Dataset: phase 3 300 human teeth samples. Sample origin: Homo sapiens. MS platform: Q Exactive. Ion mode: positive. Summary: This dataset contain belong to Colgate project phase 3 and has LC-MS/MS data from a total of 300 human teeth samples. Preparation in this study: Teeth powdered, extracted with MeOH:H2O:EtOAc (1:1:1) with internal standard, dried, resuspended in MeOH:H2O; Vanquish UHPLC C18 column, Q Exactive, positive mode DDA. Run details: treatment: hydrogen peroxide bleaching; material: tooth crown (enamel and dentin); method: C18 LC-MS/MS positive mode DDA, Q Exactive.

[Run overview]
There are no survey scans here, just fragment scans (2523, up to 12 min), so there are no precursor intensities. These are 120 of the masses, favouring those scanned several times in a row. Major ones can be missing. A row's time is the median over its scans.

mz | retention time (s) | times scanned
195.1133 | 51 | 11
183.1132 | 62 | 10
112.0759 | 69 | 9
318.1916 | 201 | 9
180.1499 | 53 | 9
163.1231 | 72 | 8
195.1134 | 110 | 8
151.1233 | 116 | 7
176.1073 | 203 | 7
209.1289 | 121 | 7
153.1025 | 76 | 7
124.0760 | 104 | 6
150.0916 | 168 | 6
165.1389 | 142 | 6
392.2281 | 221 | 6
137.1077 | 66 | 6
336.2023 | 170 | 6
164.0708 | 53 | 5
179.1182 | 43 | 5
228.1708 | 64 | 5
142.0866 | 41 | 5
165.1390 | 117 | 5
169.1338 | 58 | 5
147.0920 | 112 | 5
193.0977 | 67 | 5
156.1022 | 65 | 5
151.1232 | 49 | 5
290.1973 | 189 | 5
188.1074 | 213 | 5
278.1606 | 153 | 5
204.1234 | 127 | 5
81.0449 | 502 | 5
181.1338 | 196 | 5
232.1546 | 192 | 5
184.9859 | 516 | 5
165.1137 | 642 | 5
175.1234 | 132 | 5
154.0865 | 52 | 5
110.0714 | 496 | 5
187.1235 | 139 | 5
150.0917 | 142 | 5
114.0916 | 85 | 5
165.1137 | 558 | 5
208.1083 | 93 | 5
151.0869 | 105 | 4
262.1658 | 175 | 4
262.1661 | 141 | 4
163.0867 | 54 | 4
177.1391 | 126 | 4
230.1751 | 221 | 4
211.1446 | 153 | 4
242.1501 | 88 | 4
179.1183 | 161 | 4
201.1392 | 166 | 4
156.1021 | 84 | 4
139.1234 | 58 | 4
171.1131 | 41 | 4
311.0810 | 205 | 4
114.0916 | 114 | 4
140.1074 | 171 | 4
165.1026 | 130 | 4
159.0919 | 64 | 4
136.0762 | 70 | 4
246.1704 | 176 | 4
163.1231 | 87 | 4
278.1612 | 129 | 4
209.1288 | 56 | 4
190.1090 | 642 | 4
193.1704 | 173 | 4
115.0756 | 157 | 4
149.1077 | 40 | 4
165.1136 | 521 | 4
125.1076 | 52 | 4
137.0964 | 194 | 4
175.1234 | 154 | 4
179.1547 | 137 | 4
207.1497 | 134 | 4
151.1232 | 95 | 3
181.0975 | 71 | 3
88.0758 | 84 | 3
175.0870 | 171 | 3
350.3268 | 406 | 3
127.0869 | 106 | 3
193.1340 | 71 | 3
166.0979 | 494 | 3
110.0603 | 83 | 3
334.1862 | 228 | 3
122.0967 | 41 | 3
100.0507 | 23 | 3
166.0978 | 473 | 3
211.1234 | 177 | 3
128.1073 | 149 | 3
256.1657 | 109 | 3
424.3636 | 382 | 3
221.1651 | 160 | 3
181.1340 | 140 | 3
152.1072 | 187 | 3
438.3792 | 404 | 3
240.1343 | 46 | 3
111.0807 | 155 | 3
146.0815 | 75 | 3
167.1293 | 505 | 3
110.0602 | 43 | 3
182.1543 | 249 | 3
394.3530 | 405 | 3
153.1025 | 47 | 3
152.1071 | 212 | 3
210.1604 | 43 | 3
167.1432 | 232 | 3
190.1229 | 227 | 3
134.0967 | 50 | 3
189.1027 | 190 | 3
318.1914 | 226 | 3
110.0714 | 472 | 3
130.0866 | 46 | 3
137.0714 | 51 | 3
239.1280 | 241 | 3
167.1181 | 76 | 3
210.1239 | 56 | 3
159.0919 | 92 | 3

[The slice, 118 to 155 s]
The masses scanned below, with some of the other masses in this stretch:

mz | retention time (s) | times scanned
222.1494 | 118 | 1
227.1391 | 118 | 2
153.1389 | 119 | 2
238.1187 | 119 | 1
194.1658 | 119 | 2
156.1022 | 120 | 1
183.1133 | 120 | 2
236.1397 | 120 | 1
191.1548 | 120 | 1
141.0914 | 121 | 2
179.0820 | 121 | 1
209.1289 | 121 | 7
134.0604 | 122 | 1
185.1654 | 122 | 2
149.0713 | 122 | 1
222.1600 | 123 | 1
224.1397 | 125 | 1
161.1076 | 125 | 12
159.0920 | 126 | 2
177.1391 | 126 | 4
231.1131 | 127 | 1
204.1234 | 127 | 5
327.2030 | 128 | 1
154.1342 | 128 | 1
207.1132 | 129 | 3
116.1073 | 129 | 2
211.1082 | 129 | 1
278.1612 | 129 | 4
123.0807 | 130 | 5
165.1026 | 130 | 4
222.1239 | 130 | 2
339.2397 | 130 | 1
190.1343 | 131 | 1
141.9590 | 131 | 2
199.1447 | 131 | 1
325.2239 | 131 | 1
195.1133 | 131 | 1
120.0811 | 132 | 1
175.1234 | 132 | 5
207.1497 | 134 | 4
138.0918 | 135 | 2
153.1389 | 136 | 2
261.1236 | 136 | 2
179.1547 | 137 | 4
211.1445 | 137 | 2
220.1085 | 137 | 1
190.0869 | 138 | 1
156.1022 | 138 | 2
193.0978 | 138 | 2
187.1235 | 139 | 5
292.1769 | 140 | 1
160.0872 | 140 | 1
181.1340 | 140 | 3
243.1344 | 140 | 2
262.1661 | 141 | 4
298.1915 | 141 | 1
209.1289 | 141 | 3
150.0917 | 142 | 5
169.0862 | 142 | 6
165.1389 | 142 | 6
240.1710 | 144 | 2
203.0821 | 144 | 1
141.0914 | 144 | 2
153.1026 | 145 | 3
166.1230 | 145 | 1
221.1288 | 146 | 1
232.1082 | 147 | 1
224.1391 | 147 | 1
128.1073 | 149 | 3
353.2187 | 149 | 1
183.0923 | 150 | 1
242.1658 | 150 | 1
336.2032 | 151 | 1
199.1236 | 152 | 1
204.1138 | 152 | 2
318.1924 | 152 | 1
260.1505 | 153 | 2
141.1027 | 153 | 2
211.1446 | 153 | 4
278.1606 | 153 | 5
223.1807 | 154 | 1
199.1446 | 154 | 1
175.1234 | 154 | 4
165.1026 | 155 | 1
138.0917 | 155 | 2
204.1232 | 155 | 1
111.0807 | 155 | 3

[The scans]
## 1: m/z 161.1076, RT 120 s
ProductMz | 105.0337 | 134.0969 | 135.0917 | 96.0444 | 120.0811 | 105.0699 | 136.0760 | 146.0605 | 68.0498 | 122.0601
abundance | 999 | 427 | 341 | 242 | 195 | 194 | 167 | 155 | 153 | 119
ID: Tentative composition C10H13N2+. Some main peaks are unassigned, so the spectrum may be mixed.

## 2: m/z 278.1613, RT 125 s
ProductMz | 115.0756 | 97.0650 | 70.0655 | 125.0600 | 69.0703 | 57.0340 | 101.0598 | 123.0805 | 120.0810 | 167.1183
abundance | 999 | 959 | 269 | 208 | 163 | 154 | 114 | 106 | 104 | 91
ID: The ion is C12H24NO6+.
Assigned peaks:
  m/z 125.0600 C7H9O2+
  m/z 123.0805 C8H11O+
  m/z 115.0756 C6H11O2+
  m/z 101.0598 C5H9O2+
  m/z 97.0650 C6H9O+
  m/z 69.0703 C5H9+
  m/z 57.0340 C3H5O+

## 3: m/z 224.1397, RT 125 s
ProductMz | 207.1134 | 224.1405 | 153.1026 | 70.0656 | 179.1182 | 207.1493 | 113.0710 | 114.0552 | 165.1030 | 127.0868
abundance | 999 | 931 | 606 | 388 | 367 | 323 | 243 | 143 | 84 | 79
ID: C11H18N3O2+; most likely C11H17N3O2 as [M+H]+. No structure assigned.
Assigned peaks:
  m/z 224.1405 C11H18N3O2+ precursor
  m/z 207.1134 C11H15N2O2+
  m/z 179.1182 C10H15N2O+
  m/z 165.1030 C9H13N2O+
  m/z 153.1026 C8H13N2O+
  m/z 127.0868 C6H11N2O+
  m/z 114.0552 C5H8NO2+
  m/z 113.0710 C5H9N2O+
  m/z 70.0656 C4H8N+

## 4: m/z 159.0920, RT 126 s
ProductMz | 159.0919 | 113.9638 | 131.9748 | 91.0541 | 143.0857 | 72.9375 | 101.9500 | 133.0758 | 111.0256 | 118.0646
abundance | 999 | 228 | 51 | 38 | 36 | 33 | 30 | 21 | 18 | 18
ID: Tentative composition C10H11N2+. This scan alone may not settle the call.

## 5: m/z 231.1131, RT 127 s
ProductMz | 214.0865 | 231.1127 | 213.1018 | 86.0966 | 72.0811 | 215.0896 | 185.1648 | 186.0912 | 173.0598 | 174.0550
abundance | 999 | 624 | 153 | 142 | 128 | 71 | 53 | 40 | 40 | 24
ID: C13H15N2O2+; most likely C13H14N2O2 as [M+H]+. No structure assigned.
Assigned peaks:
  m/z 231.1127 C13H15N2O2+ precursor
  m/z 214.0865 C13H12NO2+
  m/z 213.1018 C13H13N2O+
  m/z 186.0912 C12H12NO+
  m/z 72.0811 C4H10N+

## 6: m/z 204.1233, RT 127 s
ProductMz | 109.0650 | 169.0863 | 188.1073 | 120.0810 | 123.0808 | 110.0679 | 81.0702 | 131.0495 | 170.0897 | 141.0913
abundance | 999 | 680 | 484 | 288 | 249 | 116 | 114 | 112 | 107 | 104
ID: The ion is C9H18NO4+.
Assigned peaks:
  m/z 169.0863 C9H13O3+
  m/z 141.0913 C8H13O2+
  m/z 123.0808 C8H11O+
  m/z 109.0650 C7H9O+
  m/z 81.0702 C6H9+

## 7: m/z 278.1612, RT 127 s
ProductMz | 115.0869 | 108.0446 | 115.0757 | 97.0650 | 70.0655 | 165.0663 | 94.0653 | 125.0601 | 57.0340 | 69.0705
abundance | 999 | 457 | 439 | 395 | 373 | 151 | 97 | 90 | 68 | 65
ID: The ion is C12H24NO6+. This scan alone may not settle the call.
Assigned peaks:
  m/z 125.0601 C7H9O2+
  m/z 115.0757 C6H11O2+
  m/z 97.0650 C6H9O+
  m/z 69.0705 C5H9+
  m/z 57.0340 C3H5O+

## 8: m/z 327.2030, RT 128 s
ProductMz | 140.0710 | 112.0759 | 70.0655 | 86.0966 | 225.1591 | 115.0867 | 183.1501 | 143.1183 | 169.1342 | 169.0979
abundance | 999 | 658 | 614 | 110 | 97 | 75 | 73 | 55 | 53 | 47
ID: C15H27N4O4+; most likely C15H26N4O4 as [M+H]+. No structure assigned.
Assigned peaks:
  m/z 183.1501 C10H19N2O+
  m/z 169.1342 C9H17N2O+
  m/z 169.0979 C8H13N2O2+
  m/z 143.1183 C7H15N2O+
  m/z 140.0710 C7H10NO2+
  m/z 115.0867 C5H11N2O+
  m/z 112.0759 C6H10NO+
  m/z 86.0966 C5H12N+
  m/z 70.0655 C4H8N+

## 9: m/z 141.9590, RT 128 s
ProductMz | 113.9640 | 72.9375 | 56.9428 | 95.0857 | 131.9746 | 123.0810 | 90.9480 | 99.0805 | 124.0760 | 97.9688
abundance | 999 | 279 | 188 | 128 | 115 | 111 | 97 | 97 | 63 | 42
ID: Reads as iron adduct ion (FeC3H4NO2+).

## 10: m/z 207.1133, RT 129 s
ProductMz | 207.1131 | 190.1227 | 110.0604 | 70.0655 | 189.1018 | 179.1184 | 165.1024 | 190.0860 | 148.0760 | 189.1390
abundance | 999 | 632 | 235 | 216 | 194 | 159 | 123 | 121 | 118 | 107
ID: Comes out with scan 3, and together they fit one molecule, C11H17N3O2, as [M+H]+ there and [M+H-NH3]+ here. The ion is then C11H15N2O2+.
Assigned peaks:
  m/z 207.1131 C11H15N2O2+ precursor
  m/z 190.0860 C11H12NO2+
  m/z 189.1018 C11H13N2O+
  m/z 179.1184 C10H15N2O+
  m/z 165.1024 C9H13N2O+
  m/z 148.0760 C9H10NO+
  m/z 110.0604 C6H8NO+
  m/z 70.0655 C4H8N+

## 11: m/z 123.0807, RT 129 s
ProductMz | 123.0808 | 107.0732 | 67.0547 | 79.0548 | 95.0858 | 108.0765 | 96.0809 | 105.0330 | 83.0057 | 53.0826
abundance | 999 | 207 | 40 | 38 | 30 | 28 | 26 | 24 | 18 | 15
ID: C8H11O+; most likely C8H10O as [M+H]+. No structure assigned.

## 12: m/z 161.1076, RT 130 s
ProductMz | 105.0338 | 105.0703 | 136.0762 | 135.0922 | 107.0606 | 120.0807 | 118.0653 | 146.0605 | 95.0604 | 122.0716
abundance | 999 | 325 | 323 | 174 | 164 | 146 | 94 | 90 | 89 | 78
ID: Tentative composition C10H13N2+. Some main peaks are unassigned, so the spectrum may be mixed.

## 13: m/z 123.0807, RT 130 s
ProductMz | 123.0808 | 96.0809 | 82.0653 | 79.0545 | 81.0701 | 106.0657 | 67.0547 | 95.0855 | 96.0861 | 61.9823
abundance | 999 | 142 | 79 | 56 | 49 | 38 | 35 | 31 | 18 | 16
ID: C8H11O+; most likely C8H10O as [M+H]+. No structure assigned.

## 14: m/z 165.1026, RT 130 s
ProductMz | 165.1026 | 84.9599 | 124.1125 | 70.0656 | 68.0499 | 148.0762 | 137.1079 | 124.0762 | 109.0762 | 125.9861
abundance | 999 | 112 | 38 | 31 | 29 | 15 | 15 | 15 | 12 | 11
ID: Tentative composition C9H13N2O+.

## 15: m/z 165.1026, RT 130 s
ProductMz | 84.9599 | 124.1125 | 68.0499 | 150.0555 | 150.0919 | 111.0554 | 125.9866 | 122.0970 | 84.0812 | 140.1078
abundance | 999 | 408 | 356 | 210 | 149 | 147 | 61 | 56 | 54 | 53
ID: Tentative composition C9H13N2O+. This scan alone may not settle the call. Some main peaks are unassigned, so the spectrum may be mixed.

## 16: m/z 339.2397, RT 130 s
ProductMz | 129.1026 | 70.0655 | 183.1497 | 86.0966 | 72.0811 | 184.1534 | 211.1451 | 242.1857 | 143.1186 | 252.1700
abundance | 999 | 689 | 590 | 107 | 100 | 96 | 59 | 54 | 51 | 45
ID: C17H31N4O3+; most likely C17H30N4O3 as [M+H]+. No structure assigned. Likely class: Carboxylic acids and derivatives.
Assigned peaks:
  m/z 211.1451 C11H19N2O2+
  m/z 183.1497 C10H19N2O+
  m/z 143.1186 C7H15N2O+
  m/z 129.1026 C6H13N2O+
  m/z 86.0966 C5H12N+
  m/z 72.0811 C4H10N+
  m/z 70.0655 C4H8N+

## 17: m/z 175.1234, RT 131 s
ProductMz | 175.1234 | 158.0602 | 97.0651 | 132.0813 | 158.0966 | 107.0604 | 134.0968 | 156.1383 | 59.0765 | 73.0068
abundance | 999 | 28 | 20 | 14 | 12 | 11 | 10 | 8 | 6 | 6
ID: Tentative composition C11H15N2+.

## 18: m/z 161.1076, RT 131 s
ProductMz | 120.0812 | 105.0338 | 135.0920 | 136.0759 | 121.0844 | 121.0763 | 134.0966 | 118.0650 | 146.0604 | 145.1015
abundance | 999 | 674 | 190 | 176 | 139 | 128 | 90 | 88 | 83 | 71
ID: Tentative composition C10H13N2+.
Assigned peaks:
  m/z 135.0920 C8H11N2+
  m/z 134.0966 C9H12N+
  m/z 121.0763 C7H9N2+
  m/z 120.0812 C8H10N+
  m/z 118.0650 C8H8N+

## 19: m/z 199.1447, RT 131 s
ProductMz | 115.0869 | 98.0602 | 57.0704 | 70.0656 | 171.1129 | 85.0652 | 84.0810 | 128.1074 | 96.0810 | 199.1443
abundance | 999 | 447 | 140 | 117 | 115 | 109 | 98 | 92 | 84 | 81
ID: The ion is C10H19N2O2+.
Assigned peaks:
  m/z 199.1443 C10H19N2O2+ precursor
  m/z 171.1129 C8H15N2O2+
  m/z 128.1074 C7H14NO+
  m/z 115.0869 C5H11N2O+
  m/z 98.0602 C5H8NO+
  m/z 96.0810 C6H10N+
  m/z 85.0652 C5H9O+
  m/z 84.0810 C5H10N+
  m/z 70.0656 C4H8N+
  m/z 57.0704 C4H9+

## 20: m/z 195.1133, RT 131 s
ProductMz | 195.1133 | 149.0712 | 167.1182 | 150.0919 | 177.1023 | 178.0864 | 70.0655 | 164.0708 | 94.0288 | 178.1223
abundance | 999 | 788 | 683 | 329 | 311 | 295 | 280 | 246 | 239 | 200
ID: The ion is C10H15N2O2+.
Assigned peaks:
  m/z 195.1133 C10H15N2O2+ precursor
  m/z 178.0864 C10H12NO2+
  m/z 177.1023 C10H13N2O+
  m/z 167.1182 C9H15N2O+
  m/z 164.0708 C9H10NO2+
  m/z 150.0919 C9H12NO+
  m/z 149.0712 C8H9N2O+
  m/z 94.0288 C5H4NO+
  m/z 70.0655 C4H8N+

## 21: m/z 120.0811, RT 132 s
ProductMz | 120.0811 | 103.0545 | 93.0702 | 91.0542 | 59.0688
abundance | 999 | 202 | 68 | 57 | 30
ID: The ion is C8H10N+.
Assigned peaks:
  m/z 120.0811 C8H10N+ precursor
  m/z 103.0545 C8H7+
  m/z 93.0702 C7H9+
  m/z 91.0542 C7H7+

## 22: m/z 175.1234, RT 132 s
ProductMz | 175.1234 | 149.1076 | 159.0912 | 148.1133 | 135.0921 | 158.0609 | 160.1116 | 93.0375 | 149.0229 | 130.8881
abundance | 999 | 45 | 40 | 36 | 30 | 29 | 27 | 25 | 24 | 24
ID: C11H15N2+; most likely C11H14N2 as [M+H]+. No structure assigned.

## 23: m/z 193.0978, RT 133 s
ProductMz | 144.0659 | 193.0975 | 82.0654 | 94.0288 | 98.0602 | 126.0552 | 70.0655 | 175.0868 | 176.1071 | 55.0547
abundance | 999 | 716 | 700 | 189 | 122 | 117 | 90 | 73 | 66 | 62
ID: Tentative composition C10H13N2O2+.
Assigned peaks:
  m/z 193.0975 C10H13N2O2+ precursor
  m/z 175.0868 C10H11N2O+
  m/z 126.0552 C6H8NO2+
  m/z 98.0602 C5H8NO+
  m/z 94.0288 C5H4NO+
  m/z 82.0654 C5H8N+
  m/z 70.0655 C4H8N+
  m/z 55.0547 C4H7+

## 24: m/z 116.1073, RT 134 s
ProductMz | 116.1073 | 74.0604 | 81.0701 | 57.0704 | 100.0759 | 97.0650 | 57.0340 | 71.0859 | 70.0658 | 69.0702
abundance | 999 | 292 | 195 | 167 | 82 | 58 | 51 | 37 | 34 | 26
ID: The ion is C6H14NO+.
Assigned peaks:
  m/z 116.1073 C6H14NO+ precursor
  m/z 100.0759 C5H10NO+
  m/z 81.0701 C6H9+
  m/z 74.0604 C3H8NO+
  m/z 71.0859 C5H11+
  m/z 70.0658 C4H8N+
  m/z 69.0702 C5H9+
  m/z 57.0704 C4H9+
  m/z 57.0340 C3H5O+

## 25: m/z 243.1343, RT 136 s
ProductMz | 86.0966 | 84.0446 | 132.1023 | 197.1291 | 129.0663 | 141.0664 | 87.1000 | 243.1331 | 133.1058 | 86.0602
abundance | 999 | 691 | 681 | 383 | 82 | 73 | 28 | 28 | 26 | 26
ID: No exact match. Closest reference: Pyroglutamylvaline, CC(C)C(NC(=O)C1CCC(=O)N1)C(=O)O ([M+H]+ 229.1183), shifted by +14.0157 (+CH2). Formula C11H18N2O4, [M+H]+. Probably one more CH2 (methylated form or homolog); the site is not known. The formula is firmer than the structure.
Assigned peaks:
  m/z 243.1331 C11H19N2O4+ precursor
  m/z 197.1291 C10H17N2O2+
  m/z 132.1023 C6H14NO2+
  m/z 129.0663 C5H9N2O2+
  m/z 86.0966 C5H12N+
  m/z 84.0446 C4H6NO+

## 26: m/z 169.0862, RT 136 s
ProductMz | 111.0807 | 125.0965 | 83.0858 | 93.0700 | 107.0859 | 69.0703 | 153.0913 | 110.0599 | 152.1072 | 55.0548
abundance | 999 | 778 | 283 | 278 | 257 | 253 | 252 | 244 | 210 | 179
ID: The ion is C9H13O3+.
Assigned peaks:
  m/z 125.0965 C8H13O+
  m/z 111.0807 C7H11O+
  m/z 107.0859 C8H11+
  m/z 93.0700 C7H9+
  m/z 83.0858 C6H11+
  m/z 69.0703 C5H9+
  m/z 55.0548 C4H7+

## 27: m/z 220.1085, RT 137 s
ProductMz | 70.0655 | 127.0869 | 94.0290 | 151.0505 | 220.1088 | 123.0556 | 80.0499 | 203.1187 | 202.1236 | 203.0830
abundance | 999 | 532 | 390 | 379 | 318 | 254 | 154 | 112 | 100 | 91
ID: C11H14N3O2+; most likely C11H13N3O2 as [M+H]+. No structure assigned. Likely class: Carboxylic acids and derivatives.
Assigned peaks:
  m/z 220.1088 C11H14N3O2+ precursor
  m/z 151.0505 C7H7N2O2+
  m/z 127.0869 C6H11N2O+
  m/z 123.0556 C6H7N2O+
  m/z 94.0290 C5H4NO+
  m/z 80.0499 C5H6N+
  m/z 70.0655 C4H8N+
Structure candidates for C11H13N3O2 [M+H]+, most likely first:
  O=C(c1ccc[nH]1)N1CC(=O)N(C2CC2)C1 (in silico) 0.13
  other 0.87

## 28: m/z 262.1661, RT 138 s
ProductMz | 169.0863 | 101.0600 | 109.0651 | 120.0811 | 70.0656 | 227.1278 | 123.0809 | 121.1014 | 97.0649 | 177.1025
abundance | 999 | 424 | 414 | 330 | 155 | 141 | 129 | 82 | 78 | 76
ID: The ion is C12H24NO5+.
Assigned peaks:
  m/z 227.1278 C12H19O4+
  m/z 169.0863 C9H13O3+
  m/z 123.0809 C8H11O+
  m/z 121.1014 C9H13+
  m/z 109.0651 C7H9O+
  m/z 101.0600 C5H9O2+
  m/z 97.0649 C6H9O+

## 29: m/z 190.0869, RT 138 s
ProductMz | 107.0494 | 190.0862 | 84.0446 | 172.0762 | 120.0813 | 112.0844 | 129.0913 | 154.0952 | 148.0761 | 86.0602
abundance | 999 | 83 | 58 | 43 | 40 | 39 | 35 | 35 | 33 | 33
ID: Tentative composition C11H12NO2+.
Assigned peaks:
  m/z 190.0862 C11H12NO2+ precursor
  m/z 172.0762 C11H10NO+
  m/z 120.0813 C8H10N+
  m/z 107.0494 C7H7O+
  m/z 84.0446 C4H6NO+

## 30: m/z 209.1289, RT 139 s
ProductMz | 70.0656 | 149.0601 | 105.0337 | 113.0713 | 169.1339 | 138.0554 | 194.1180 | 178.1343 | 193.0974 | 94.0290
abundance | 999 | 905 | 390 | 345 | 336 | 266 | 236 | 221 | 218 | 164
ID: Tentative composition C11H17N2O2+. This scan alone may not settle the call.
Assigned peaks:
  m/z 193.0974 C10H13N2O2+
  m/z 149.0601 C9H9O2+
  m/z 138.0554 C7H8NO2+
  m/z 113.0713 C5H9N2O+
  m/z 105.0337 C7H5O+
  m/z 94.0290 C5H4NO+
  m/z 70.0656 C4H8N+

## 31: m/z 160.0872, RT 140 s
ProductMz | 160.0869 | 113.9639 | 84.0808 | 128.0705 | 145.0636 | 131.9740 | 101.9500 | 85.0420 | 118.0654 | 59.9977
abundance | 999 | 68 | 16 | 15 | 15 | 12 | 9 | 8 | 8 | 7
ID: Reads as inorganic or metal-containing ion. This scan alone may not settle the call.

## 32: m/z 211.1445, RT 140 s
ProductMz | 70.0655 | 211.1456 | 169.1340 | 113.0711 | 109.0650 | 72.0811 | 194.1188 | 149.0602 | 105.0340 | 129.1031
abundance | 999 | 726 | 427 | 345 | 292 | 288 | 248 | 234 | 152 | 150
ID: C11H19N2O2+; most likely C11H18N2O2 as [M+H]+. No structure assigned.
Assigned peaks:
  m/z 211.1456 C11H19N2O2+ precursor
  m/z 194.1188 C11H16NO2+
  m/z 169.1340 C9H17N2O+
  m/z 129.1031 C6H13N2O+
  m/z 113.0711 C5H9N2O+
  m/z 109.0650 C7H9O+
  m/z 105.0340 C7H5O+
  m/z 72.0811 C4H10N+
  m/z 70.0655 C4H8N+
Structure candidates for C11H18N2O2 [M+H]+, most likely first:
  Cyclo(proline-leucine), CC(C)CC1NC(=O)C2CCCN2C1=O 0.45
  other 0.55

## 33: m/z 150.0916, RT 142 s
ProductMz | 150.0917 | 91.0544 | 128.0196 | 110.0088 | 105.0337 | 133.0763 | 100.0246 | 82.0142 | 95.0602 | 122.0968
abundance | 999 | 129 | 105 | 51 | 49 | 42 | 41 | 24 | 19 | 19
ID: C9H12NO+; most likely C9H11NO as [M+H]+. No structure assigned.

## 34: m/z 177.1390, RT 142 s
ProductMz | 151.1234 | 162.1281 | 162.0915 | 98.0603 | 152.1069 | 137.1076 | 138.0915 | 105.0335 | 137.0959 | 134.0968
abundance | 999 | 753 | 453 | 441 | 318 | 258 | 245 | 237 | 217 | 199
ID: Tentative composition C11H17N2+.

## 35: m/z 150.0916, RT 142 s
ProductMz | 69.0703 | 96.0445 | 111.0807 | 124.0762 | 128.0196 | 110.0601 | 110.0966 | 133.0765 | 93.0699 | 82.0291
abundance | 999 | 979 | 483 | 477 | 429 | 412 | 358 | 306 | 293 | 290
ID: The ion is C9H12NO+.
Assigned peaks:
  m/z 124.0762 C7H10NO+
  m/z 111.0807 C7H11O+
  m/z 110.0601 C6H8NO+
  m/z 96.0445 C5H6NO+
  m/z 93.0699 C7H9+
  m/z 82.0291 C4H4NO+
  m/z 69.0703 C5H9+

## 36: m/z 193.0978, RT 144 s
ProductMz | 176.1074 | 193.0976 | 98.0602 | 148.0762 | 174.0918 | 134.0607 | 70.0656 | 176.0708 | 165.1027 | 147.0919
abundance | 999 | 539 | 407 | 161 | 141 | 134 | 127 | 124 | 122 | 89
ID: Tentative composition C10H13N2O2+. This scan alone may not settle the call.

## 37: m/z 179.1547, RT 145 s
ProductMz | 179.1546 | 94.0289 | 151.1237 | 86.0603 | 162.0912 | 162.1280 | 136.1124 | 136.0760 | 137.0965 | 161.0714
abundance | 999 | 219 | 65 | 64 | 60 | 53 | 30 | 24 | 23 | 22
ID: Tentative composition C11H19N2+.

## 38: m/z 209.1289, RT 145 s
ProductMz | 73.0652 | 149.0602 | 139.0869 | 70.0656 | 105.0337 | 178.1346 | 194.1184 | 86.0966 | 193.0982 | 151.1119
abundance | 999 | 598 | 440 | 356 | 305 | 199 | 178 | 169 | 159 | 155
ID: Tentative composition C11H17N2O2+. This scan alone may not settle the call.
Assigned peaks:
  m/z 193.0982 C10H13N2O2+
  m/z 151.1119 C10H15O+
  m/z 149.0602 C9H9O2+
  m/z 139.0869 C7H11N2O+
  m/z 105.0337 C7H5O+
  m/z 86.0966 C5H12N+
  m/z 73.0652 C4H9O+
  m/z 70.0656 C4H8N+

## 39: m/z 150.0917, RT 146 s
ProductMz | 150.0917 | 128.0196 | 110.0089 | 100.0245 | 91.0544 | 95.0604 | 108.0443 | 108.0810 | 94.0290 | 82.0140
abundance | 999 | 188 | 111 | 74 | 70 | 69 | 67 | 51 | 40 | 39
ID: Tentative composition C9H12NO+.

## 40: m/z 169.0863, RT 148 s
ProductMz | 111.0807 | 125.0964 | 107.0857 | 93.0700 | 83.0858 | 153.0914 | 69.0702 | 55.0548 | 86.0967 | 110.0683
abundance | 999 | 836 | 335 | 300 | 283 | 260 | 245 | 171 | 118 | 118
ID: Precursor loses CO2 to 125.0964, C3H2O3 to 83.0858. Small ions: 153.0914 C9H13O2+, 125.0964 C8H13O+, 111.0807 C7H11O+, 107.0857 C8H11+, 93.0700 C7H9+, 83.0858 C6H11+, 69.0702 C5H9+, 55.0548 C4H7+. Formula: undetermined. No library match.

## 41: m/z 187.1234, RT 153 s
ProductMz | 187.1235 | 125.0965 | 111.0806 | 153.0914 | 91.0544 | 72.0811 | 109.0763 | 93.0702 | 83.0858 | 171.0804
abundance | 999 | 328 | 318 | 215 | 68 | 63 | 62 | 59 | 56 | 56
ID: Tentative composition C12H15N2+. This spectrum alone may not be enough to confirm it.

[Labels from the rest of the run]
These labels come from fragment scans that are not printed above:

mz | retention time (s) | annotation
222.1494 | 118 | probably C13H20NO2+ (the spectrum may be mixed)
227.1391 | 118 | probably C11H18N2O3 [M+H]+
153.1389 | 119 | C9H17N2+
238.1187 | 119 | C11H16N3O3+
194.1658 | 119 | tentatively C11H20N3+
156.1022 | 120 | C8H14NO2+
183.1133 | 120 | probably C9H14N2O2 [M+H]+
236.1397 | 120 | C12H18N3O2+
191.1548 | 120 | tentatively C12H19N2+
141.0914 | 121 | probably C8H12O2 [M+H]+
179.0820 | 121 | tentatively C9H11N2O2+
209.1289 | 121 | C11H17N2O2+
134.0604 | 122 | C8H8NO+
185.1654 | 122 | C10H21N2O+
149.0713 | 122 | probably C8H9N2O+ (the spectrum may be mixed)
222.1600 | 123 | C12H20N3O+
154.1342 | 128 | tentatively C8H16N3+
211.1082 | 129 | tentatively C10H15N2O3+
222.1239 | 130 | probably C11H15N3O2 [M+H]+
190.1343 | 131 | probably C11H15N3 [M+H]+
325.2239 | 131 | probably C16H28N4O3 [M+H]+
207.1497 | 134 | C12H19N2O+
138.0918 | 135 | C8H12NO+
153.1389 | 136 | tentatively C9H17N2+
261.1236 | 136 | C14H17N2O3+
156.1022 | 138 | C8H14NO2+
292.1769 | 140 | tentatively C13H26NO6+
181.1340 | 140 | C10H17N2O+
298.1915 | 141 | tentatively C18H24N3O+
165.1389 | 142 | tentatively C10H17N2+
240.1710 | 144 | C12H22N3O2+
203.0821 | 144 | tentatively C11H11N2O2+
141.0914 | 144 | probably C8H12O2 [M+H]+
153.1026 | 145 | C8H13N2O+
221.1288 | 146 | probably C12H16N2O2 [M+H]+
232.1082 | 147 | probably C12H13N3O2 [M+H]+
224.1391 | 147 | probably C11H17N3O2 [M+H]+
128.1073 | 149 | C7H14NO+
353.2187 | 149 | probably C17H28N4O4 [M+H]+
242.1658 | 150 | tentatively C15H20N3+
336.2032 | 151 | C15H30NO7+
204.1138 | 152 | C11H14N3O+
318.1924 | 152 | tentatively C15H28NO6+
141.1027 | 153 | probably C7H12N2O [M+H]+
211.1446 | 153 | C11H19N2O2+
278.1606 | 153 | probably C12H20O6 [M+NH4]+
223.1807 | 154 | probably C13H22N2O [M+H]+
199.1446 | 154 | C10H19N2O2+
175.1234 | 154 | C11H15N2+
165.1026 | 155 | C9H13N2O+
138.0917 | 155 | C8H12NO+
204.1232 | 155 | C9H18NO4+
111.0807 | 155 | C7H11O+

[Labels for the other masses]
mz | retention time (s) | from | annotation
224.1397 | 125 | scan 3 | probably C11H17N3O2 [M+H]+
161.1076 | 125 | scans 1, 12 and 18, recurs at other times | tentatively C10H13N2+ (the spectrum may be mixed) (perhaps background, or a peak's tail)
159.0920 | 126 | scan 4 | tentatively C10H11N2+
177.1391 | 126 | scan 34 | tentatively C11H17N2+
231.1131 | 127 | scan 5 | probably C13H14N2O2 [M+H]+
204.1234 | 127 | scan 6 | C9H18NO4+
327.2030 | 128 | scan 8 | probably C15H26N4O4 [M+H]+
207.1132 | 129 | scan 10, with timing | probably [M+H-NH3]+ of the molecule that gives 224.1397 (C11H17N3O2)
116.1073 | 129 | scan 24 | C6H14NO+
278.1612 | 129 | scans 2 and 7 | C12H24NO6+
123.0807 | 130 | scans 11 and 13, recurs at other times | probably C8H10O [M+H]+ (perhaps background, or a peak's tail)
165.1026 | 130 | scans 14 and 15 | tentatively C9H13N2O+
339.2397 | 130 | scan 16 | probably C17H30N4O3 [M+H]+
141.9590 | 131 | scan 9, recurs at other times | probably an iron adduct ion (perhaps background, or a peak's tail)
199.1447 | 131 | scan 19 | C10H19N2O2+
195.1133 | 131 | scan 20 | C10H15N2O2+
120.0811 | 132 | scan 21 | C8H10N+
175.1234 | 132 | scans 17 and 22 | probably C11H14N2 [M+H]+
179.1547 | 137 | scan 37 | tentatively C11H19N2+
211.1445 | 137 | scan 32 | probably C11H18N2O2 [M+H]+
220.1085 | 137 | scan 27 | probably C11H13N3O2 [M+H]+
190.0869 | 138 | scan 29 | tentatively C11H12NO2+
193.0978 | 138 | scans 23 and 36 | tentatively C10H13N2O2+
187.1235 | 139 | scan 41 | tentatively C12H15N2+
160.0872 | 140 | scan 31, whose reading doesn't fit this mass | no label
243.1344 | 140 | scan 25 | probably C11H18N2O4 [M+H]+
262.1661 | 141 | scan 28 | C12H24NO5+
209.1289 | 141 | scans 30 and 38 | tentatively C11H17N2O2+
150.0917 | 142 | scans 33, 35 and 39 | probably C9H11NO [M+H]+
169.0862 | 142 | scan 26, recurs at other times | C9H13O3+ (perhaps background, or a peak's tail)
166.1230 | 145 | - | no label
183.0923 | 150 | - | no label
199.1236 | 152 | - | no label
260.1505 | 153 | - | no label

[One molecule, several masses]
- At 125 s, 2 masses probably come from one molecule, C11H17N3O2: 224.1397 [M+H]+ and 207.1132 [M+H-NH3]+.